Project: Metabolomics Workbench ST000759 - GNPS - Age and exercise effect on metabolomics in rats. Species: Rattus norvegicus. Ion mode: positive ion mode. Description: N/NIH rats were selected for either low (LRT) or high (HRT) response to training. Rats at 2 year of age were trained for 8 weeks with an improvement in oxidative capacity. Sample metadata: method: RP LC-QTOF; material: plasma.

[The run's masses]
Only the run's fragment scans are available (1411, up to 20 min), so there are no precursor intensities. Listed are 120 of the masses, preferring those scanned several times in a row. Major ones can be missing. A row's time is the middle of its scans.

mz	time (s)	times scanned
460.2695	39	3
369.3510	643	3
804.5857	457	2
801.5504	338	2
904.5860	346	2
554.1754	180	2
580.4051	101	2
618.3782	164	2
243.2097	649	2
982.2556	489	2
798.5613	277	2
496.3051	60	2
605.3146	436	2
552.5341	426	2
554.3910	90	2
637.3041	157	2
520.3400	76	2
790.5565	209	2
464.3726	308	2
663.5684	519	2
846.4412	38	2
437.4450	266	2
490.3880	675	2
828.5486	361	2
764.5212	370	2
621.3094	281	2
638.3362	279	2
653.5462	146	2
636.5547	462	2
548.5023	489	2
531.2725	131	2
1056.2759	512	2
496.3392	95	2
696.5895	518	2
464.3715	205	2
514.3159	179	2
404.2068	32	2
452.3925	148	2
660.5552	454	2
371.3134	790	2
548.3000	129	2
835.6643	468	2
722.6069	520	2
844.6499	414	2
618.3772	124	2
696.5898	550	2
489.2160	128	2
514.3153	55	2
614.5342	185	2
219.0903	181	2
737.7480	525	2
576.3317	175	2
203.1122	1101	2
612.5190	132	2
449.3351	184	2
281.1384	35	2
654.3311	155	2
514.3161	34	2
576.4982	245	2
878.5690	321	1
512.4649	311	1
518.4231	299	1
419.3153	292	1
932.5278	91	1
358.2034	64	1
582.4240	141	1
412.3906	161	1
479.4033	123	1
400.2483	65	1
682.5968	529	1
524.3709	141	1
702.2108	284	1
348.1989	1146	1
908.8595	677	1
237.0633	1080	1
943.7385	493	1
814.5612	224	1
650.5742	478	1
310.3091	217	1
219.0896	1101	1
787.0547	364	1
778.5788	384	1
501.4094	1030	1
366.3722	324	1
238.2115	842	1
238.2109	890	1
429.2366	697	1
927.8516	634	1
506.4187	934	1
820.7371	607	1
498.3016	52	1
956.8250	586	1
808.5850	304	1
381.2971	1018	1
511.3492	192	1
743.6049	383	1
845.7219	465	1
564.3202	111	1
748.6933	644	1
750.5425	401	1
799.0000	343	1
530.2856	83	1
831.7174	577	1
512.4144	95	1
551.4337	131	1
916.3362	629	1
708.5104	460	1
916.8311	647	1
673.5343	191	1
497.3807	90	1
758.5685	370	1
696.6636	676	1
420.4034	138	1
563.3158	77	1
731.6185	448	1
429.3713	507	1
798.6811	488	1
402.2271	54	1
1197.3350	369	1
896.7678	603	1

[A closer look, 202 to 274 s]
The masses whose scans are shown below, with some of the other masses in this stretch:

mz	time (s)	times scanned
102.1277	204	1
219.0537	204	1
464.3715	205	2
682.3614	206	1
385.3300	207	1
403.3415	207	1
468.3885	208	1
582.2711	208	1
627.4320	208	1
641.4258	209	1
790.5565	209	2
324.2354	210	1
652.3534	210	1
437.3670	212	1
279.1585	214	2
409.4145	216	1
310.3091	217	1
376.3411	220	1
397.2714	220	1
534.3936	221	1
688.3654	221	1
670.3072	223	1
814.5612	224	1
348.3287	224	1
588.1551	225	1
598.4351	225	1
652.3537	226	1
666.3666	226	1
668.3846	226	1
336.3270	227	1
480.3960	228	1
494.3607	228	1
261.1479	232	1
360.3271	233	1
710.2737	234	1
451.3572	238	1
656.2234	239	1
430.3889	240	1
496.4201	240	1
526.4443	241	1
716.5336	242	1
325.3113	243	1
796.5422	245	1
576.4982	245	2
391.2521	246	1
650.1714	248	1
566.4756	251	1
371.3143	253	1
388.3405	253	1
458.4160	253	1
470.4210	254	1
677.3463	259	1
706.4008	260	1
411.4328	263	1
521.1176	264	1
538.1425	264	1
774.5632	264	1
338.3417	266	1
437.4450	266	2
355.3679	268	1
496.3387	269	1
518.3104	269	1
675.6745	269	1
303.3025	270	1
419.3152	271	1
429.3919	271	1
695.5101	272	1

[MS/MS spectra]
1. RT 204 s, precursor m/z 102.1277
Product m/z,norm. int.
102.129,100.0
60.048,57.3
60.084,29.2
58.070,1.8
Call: Ion formula probably C6H16N+.

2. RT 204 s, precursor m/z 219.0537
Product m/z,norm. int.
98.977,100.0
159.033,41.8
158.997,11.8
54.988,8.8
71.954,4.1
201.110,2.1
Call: Reads as metal adduct ion. Estimated probability 0.60.

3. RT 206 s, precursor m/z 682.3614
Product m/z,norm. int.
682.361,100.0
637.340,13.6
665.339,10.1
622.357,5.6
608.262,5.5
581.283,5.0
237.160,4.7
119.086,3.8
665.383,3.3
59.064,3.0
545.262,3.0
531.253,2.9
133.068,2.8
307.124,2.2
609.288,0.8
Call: Precursor loses NH3 to 665.339, CH3NO to 637.340. By mass alone: 119.086 C9H11+. Formula: undetermined. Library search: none.

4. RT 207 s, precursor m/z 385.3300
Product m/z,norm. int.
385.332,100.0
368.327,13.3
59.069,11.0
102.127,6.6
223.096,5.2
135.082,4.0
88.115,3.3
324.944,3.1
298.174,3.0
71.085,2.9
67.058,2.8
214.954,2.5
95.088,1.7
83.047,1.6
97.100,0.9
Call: The ion is C23H45O4+. Another ion of the same compound would help confirm this.

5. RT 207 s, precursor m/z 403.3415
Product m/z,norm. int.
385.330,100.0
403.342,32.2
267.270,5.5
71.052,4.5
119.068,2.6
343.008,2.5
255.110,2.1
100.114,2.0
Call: Tentatively [3-hydroxy-2,2-bis(hydroxymethyl)propyl] octadecanoate, CCCCCCCCCCCCCCCCCC(=O)OCC(CO)(CO)CO or a related isomer (C23H46O5, [M+H]+). Estimated probability 0.51.
Structure candidates for C23H46O5 [M+H]+, most likely first:
- [3-hydroxy-2,2-bis(hydroxymethyl)propyl] octadecanoate, CCCCCCCCCCCCCCCCCC(=O)OCC(CO)(CO)CO, p=22%
- CC(CCC(C(=O)OCC(CO)(CO)CO)C(C)CC(C)(C)C)CC(C)(C)C, p=6%
- not listed, p=72%
Assigned peaks:
- 403.342 C23H47O5+ (precursor)
- 385.330 C23H45O4+ (loss of H2O)
- 267.270 C18H35O+ (loss of C5H12O4)

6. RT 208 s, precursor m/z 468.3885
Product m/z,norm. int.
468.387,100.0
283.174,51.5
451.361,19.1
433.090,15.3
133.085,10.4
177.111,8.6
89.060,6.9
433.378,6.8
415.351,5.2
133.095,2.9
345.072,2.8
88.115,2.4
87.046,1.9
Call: Ion formula probably C24H54NO7+. The call may need more than this one scan. Estimated probability 0.76.
Structure candidates for C24H50O7 [M+NH4]+, most likely first:
- CCCCCCCCCCOCC(C)OCC(C)OCCOCCOCCOCCO (in silico), p=11%
- not listed, p=89%
Assigned peaks:
- 468.387 C24H54NO7+ (precursor)
- 451.361 C24H51O7+ (loss of NH3)
- 283.174 C12H27O7+ (loss of C12H27N)

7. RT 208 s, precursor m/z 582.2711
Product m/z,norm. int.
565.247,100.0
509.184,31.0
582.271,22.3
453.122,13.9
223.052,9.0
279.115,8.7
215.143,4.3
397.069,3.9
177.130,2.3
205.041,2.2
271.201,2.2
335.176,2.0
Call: Ion formula probably C29H46NO7P2+. Estimated probability 0.59.
Assigned peaks:
- 582.271 C29H46NO7P2+ (precursor)
- 565.247 C29H43O7P2+ (loss of NH3)
- 509.184 C25H35O7P2+ (loss of C4H11N)
- 453.122 C21H27O7P2+ (loss of C8H19N)
- 279.115 C15H20O3P+
- 223.052 C11H12O3P+
- 215.143 C15H19O+

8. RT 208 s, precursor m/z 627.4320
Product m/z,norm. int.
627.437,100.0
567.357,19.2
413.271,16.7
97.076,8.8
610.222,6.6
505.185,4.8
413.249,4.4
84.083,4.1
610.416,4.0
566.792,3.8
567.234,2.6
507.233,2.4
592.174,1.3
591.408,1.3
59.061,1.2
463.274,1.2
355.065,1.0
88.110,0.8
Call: By mass alone: 97.076 C5H9N2+, 59.061 C2H7N2+. Formula: undetermined. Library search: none.

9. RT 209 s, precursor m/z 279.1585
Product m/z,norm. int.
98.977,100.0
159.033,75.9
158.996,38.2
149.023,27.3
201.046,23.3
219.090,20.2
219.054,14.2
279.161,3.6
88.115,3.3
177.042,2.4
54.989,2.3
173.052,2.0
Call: Likely calcium adduct ion: CaC10H27N2O4+. Estimated probability 0.73.

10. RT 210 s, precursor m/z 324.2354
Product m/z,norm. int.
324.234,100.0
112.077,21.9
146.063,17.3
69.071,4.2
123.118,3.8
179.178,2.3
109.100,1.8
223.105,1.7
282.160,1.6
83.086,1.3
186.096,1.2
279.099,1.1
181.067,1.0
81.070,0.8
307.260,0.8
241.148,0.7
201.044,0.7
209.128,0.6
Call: Ion formula probably C19H34NOS+. Estimated probability 0.51.
Assigned peaks:
- 324.234 C19H34NOS+ (precursor)
- 186.096 C9H16NOS+ (loss of C10H18)
- 146.063 C6H12NOS+ (loss of C13H22)
- 112.077 C6H10NO+
- 109.100 C8H13+
- 83.086 C6H11+
- 69.071 C5H9+

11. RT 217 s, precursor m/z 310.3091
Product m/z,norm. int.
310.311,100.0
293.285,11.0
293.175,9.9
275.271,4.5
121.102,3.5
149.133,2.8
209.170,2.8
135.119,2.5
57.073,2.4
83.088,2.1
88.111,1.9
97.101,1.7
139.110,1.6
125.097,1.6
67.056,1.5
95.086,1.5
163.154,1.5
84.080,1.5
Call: The ion is C20H40NO+.

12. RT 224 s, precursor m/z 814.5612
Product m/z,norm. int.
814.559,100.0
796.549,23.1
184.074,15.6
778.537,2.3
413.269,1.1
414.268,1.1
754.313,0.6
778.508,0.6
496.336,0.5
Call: Ion formula probably C44H81NO10P+. Estimated probability 0.83.
Assigned peaks:
- 814.559 C44H81NO10P+ (precursor)
- 796.549 C44H79NO9P+ (loss of H2O)
- 778.537 C44H77NO8P+ (loss of 2 H2O)
- 184.074 C5H15NO4P+

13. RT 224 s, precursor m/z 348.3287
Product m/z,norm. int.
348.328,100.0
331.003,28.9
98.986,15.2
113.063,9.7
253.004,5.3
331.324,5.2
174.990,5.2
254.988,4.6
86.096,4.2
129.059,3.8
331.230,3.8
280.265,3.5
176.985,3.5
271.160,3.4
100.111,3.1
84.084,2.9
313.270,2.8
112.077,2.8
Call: By mass alone: 112.077 C6H10NO+, 86.096 C5H12N+. Formula: undetermined. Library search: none.

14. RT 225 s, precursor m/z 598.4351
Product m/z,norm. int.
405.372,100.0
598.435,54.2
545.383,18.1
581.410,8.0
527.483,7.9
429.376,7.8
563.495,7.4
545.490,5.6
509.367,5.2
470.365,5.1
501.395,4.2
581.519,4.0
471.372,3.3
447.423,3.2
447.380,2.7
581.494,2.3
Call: C33H60NO8+; most likely C33H56O8 as [M+NH4]+. No structure assigned. Estimated probability 0.94.
Structure candidates for C33H56O8 [M+NH4]+, most likely first:
- CCCCCCCCCCCCCCCCCCCCCc1cc(O)cc(OC2OC(C(=O)O)C(O)C(O)C2O)c1 (in silico), p=21%
- not listed, p=79%
Assigned peaks:
- 598.435 C33H60NO8+ (precursor)
- 581.410 C33H57O8+ (loss of NH3)
- 545.383 C33H53O6+ (loss of 2 H2O + NH3)
- 509.367 C33H49O4+
- 501.395 C32H53O4+
- 470.365 C30H48NO3+
- 429.376 C29H49O2+ (loss of C4H11NO6)
- 405.372 C27H49O2+ (loss of C6H11NO6)

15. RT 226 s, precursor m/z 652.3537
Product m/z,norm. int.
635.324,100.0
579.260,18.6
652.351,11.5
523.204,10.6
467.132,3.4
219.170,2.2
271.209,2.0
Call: Ion formula probably C34H56NO7P2+. Estimated probability 0.57.
Assigned peaks:
- 652.351 C34H56NO7P2+ (precursor)
- 635.324 C34H53O7P2+ (loss of NH3)
- 523.204 C26H37O7P2+ (loss of C8H19N)

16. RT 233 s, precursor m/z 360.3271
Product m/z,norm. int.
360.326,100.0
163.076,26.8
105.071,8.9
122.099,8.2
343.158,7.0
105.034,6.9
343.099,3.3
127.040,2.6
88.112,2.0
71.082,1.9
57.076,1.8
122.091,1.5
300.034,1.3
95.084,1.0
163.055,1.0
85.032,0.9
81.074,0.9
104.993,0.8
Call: The ion is C24H42NO+.

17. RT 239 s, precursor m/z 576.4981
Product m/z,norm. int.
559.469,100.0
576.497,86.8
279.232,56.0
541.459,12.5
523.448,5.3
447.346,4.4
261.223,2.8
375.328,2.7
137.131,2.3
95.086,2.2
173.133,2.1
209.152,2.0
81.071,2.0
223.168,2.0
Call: C36H66NO4+; most likely C36H62O4 as [M+NH4]+. No structure assigned. Estimated probability 0.98.
Assigned peaks:
- 576.497 C36H66NO4+ (precursor)
- 559.469 C36H63O4+ (loss of NH3)
- 541.459 C36H61O3+ (loss of H2O + NH3)
- 523.448 C36H59O2+ (loss of 2 H2O + NH3)
- 447.346 C28H47O4+ (loss of C8H19N)
- 279.232 C18H31O2+

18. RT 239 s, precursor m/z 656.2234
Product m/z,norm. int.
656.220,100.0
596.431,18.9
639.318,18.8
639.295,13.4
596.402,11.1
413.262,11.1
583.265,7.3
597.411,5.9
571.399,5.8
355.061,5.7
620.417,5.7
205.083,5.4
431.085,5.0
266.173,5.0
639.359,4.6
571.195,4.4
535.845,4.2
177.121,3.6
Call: Formula: undetermined. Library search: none.

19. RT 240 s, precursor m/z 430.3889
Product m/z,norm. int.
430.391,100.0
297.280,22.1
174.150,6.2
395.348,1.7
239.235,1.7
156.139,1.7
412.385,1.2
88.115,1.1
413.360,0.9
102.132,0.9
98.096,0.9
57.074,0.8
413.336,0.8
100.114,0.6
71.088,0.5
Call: The ion is C25H52NO4+. Estimated probability 0.95. Likely class: Fatty Acyls. This scan alone may not settle the call.
Assigned peaks:
- 430.391 C25H52NO4+ (precursor)
- 297.280 C19H37O2+ (loss of C6H15NO2)
- 174.150 C9H20NO2+
- 156.139 C9H18NO+

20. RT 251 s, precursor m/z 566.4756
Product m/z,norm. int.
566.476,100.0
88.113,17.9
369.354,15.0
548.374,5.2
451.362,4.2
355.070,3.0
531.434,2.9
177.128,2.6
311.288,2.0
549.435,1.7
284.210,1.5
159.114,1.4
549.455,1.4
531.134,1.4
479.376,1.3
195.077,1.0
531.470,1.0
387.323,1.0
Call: By mass alone: 88.113 C5H14N+. Formula: undetermined. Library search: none.

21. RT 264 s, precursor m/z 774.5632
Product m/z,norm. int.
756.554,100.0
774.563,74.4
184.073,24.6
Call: Likely the lipid PC 34:2;O (C42H80NO9P, [M+H]+). Estimated probability 0.75.
Assigned peaks:
- 774.563 C42H81NO9P+ (precursor)
- 756.554 C42H79NO8P+ (loss of H2O)
- 184.073 C5H15NO4P+

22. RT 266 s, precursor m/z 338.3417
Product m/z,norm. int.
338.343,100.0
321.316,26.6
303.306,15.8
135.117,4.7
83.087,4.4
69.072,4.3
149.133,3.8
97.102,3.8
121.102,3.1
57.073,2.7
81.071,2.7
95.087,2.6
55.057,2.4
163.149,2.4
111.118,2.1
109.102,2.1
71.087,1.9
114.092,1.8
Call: The ion is C22H44NO+. Estimated probability 1.00.
Assigned peaks:
- 338.343 C22H44NO+ (precursor)
- 321.316 C22H41O+ (loss of NH3)
- 303.306 C22H39+ (loss of H2O + NH3)
- 163.149 C12H19+
- 149.133 C11H17+
- 135.117 C10H15+
- 121.102 C9H13+
- 114.092 C6H12NO+
- 111.118 C8H15+
- 109.102 C8H13+
- 97.102 C7H13+
- 95.087 C7H11+
- 81.071 C6H9+

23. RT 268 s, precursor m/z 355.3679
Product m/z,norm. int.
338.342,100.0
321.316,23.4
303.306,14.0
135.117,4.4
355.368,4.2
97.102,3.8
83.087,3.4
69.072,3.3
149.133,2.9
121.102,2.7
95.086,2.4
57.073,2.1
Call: Ion formula probably C22H47N2O+. Estimated probability 0.81.
Assigned peaks:
- 355.368 C22H47N2O+ (precursor)
- 338.342 C22H44NO+ (loss of NH3)
- 135.117 C10H15+

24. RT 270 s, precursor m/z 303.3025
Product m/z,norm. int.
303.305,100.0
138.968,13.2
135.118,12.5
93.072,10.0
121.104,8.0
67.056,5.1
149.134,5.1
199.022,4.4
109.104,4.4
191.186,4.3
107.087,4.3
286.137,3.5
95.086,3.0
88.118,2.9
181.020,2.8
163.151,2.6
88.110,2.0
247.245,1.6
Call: Ion formula probably C22H39+. This scan alone may not settle the call.

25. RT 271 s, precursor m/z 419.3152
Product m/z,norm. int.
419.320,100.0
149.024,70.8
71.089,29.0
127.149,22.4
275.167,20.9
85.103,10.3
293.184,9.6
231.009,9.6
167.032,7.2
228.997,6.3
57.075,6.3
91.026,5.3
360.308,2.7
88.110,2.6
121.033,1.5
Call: C26H43O4+; most likely C26H42O4 as [M+H]+. No structure assigned. This scan alone may not settle the call. Estimated probability 0.71.
Structure candidates for C26H42O4 [M+H]+, most likely first:
- Diisononyl phthalate, CC(C)CCCCCCOC(=O)c1ccccc1C(=O)OCCCCCCC(C)C, p=15%
- 2-(15-methylheptadecoxycarbonyl)benzoic acid, CCC(C)CCCCCCCCCCCCCCOC(=O)c1ccccc1C(=O)O, p=12%
- bis(4,6-dimethylheptyl) benzene-1,2-dicarboxylate, CC(C)CC(C)CCCOC(=O)c1ccccc1C(=O)OCCCC(C)CC(C)C, p=10%
- 2-(16-methylheptadecoxycarbonyl)benzoic acid, CC(C)CCCCCCCCCCCCCCCOC(=O)c1ccccc1C(=O)O, p=9%
- Octyl decyl phthalate, CCCCCCCCCCOC(=O)c1ccccc1C(=O)OCCCCCCCC, p=4%
- not listed, p=50%
Assigned peaks:
- 419.320 C26H43O4+ (precursor)
- 275.167 C17H23O3+ (loss of C9H20O)
- 149.024 C8H5O3+
- 127.149 C9H19+

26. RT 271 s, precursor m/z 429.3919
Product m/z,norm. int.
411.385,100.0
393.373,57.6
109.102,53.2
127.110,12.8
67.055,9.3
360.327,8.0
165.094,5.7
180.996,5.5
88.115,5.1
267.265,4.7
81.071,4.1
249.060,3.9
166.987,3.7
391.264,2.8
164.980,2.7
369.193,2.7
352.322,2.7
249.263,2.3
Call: C26H53O4+; most likely C26H52O4 as [M+H]+. No structure assigned. Estimated probability 0.99.
Assigned peaks:
- 411.385 C26H51O3+ (loss of H2O)
- 393.373 C26H49O2+ (loss of 2 H2O)
- 109.102 C8H13+
- 81.071 C6H9+
- 67.055 C5H7+

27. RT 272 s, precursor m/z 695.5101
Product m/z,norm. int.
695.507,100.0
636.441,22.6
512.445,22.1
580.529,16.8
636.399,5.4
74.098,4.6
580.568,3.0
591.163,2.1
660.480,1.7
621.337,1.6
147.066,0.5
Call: [M+Na]+ of SM 32:2;O2, C37H73N2O6P. Estimated probability 0.94.
Assigned peaks:
- 695.507 C37H73N2NaO6P+ (precursor)
- 636.441 C34H64NNaO6P+ (loss of C3H9N)

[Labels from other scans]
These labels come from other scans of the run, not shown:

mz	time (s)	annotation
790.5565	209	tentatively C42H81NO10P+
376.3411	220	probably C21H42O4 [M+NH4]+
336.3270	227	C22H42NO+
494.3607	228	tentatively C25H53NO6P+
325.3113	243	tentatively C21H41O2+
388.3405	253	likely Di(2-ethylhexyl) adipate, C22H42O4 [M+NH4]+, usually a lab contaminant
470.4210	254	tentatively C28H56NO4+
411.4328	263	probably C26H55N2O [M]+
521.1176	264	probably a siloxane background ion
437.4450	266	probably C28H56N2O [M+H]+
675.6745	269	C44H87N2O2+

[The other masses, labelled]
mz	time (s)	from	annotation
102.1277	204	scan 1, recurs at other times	tentatively C6H16N+ (perhaps background, or a peak's tail)
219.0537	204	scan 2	probably a metal adduct ion
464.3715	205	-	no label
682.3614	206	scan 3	no label
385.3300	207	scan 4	probably C23H45O4+
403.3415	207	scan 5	tentatively [3-hydroxy-2,2-bis(hydroxymethyl)propyl] octadecanoate or an isomer, C23H46O5 [M+H]+, usually a lab contaminant
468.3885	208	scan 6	tentatively C24H54NO7+
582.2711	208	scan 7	tentatively C29H46NO7P2+
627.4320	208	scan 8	no label
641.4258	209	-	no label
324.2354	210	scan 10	tentatively C19H34NOS+
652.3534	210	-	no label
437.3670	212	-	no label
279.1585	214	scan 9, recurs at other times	probably a calcium adduct ion (perhaps background, or a peak's tail)
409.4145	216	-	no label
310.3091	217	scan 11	probably C20H40NO+
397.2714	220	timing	probably [M+K]+ of the molecule that gives 376.3411 (C21H42O4)
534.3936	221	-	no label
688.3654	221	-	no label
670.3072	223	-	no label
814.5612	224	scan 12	tentatively C44H81NO10P+
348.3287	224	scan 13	no label
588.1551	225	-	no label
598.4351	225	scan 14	probably C33H56O8 [M+NH4]+
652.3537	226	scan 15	tentatively C34H56NO7P2+
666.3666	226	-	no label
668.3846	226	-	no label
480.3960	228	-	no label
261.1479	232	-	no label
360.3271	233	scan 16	probably C24H42NO+
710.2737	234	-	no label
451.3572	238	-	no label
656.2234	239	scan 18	no label
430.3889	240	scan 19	probably C25H52NO4+
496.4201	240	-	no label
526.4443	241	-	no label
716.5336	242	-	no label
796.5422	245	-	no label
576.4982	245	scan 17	probably C36H62O4 [M+NH4]+
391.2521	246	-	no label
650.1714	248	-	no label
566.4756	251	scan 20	no label
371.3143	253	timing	probably [M+H]+ of the molecule that gives 388.3405 (likely Di(2-ethylhexyl) adipate), usually a lab contaminant
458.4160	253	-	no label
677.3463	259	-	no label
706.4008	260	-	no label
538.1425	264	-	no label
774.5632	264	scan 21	likely PC 34:2;O, C42H80NO9P [M+H]+
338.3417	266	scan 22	C22H44NO+
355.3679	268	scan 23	tentatively C22H47N2O+
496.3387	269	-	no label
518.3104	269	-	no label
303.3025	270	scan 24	tentatively C22H39+
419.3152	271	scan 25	probably C26H42O4 [M+H]+
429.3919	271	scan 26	probably C26H52O4 [M+H]+
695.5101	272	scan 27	SM 32:2;O2, C37H73N2O6P [M+Na]+

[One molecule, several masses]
- At 220 s, 2 masses probably come from one molecule, C21H42O4: 376.3411 [M+NH4]+ and 397.2714 [M+K]+.
- At 253 s, 2 masses probably come from one molecule, likely Di(2-ethylhexyl) adipate (C22H42O4), usually a lab contaminant: 388.3405 [M+NH4]+ and 371.3143 [M+H]+.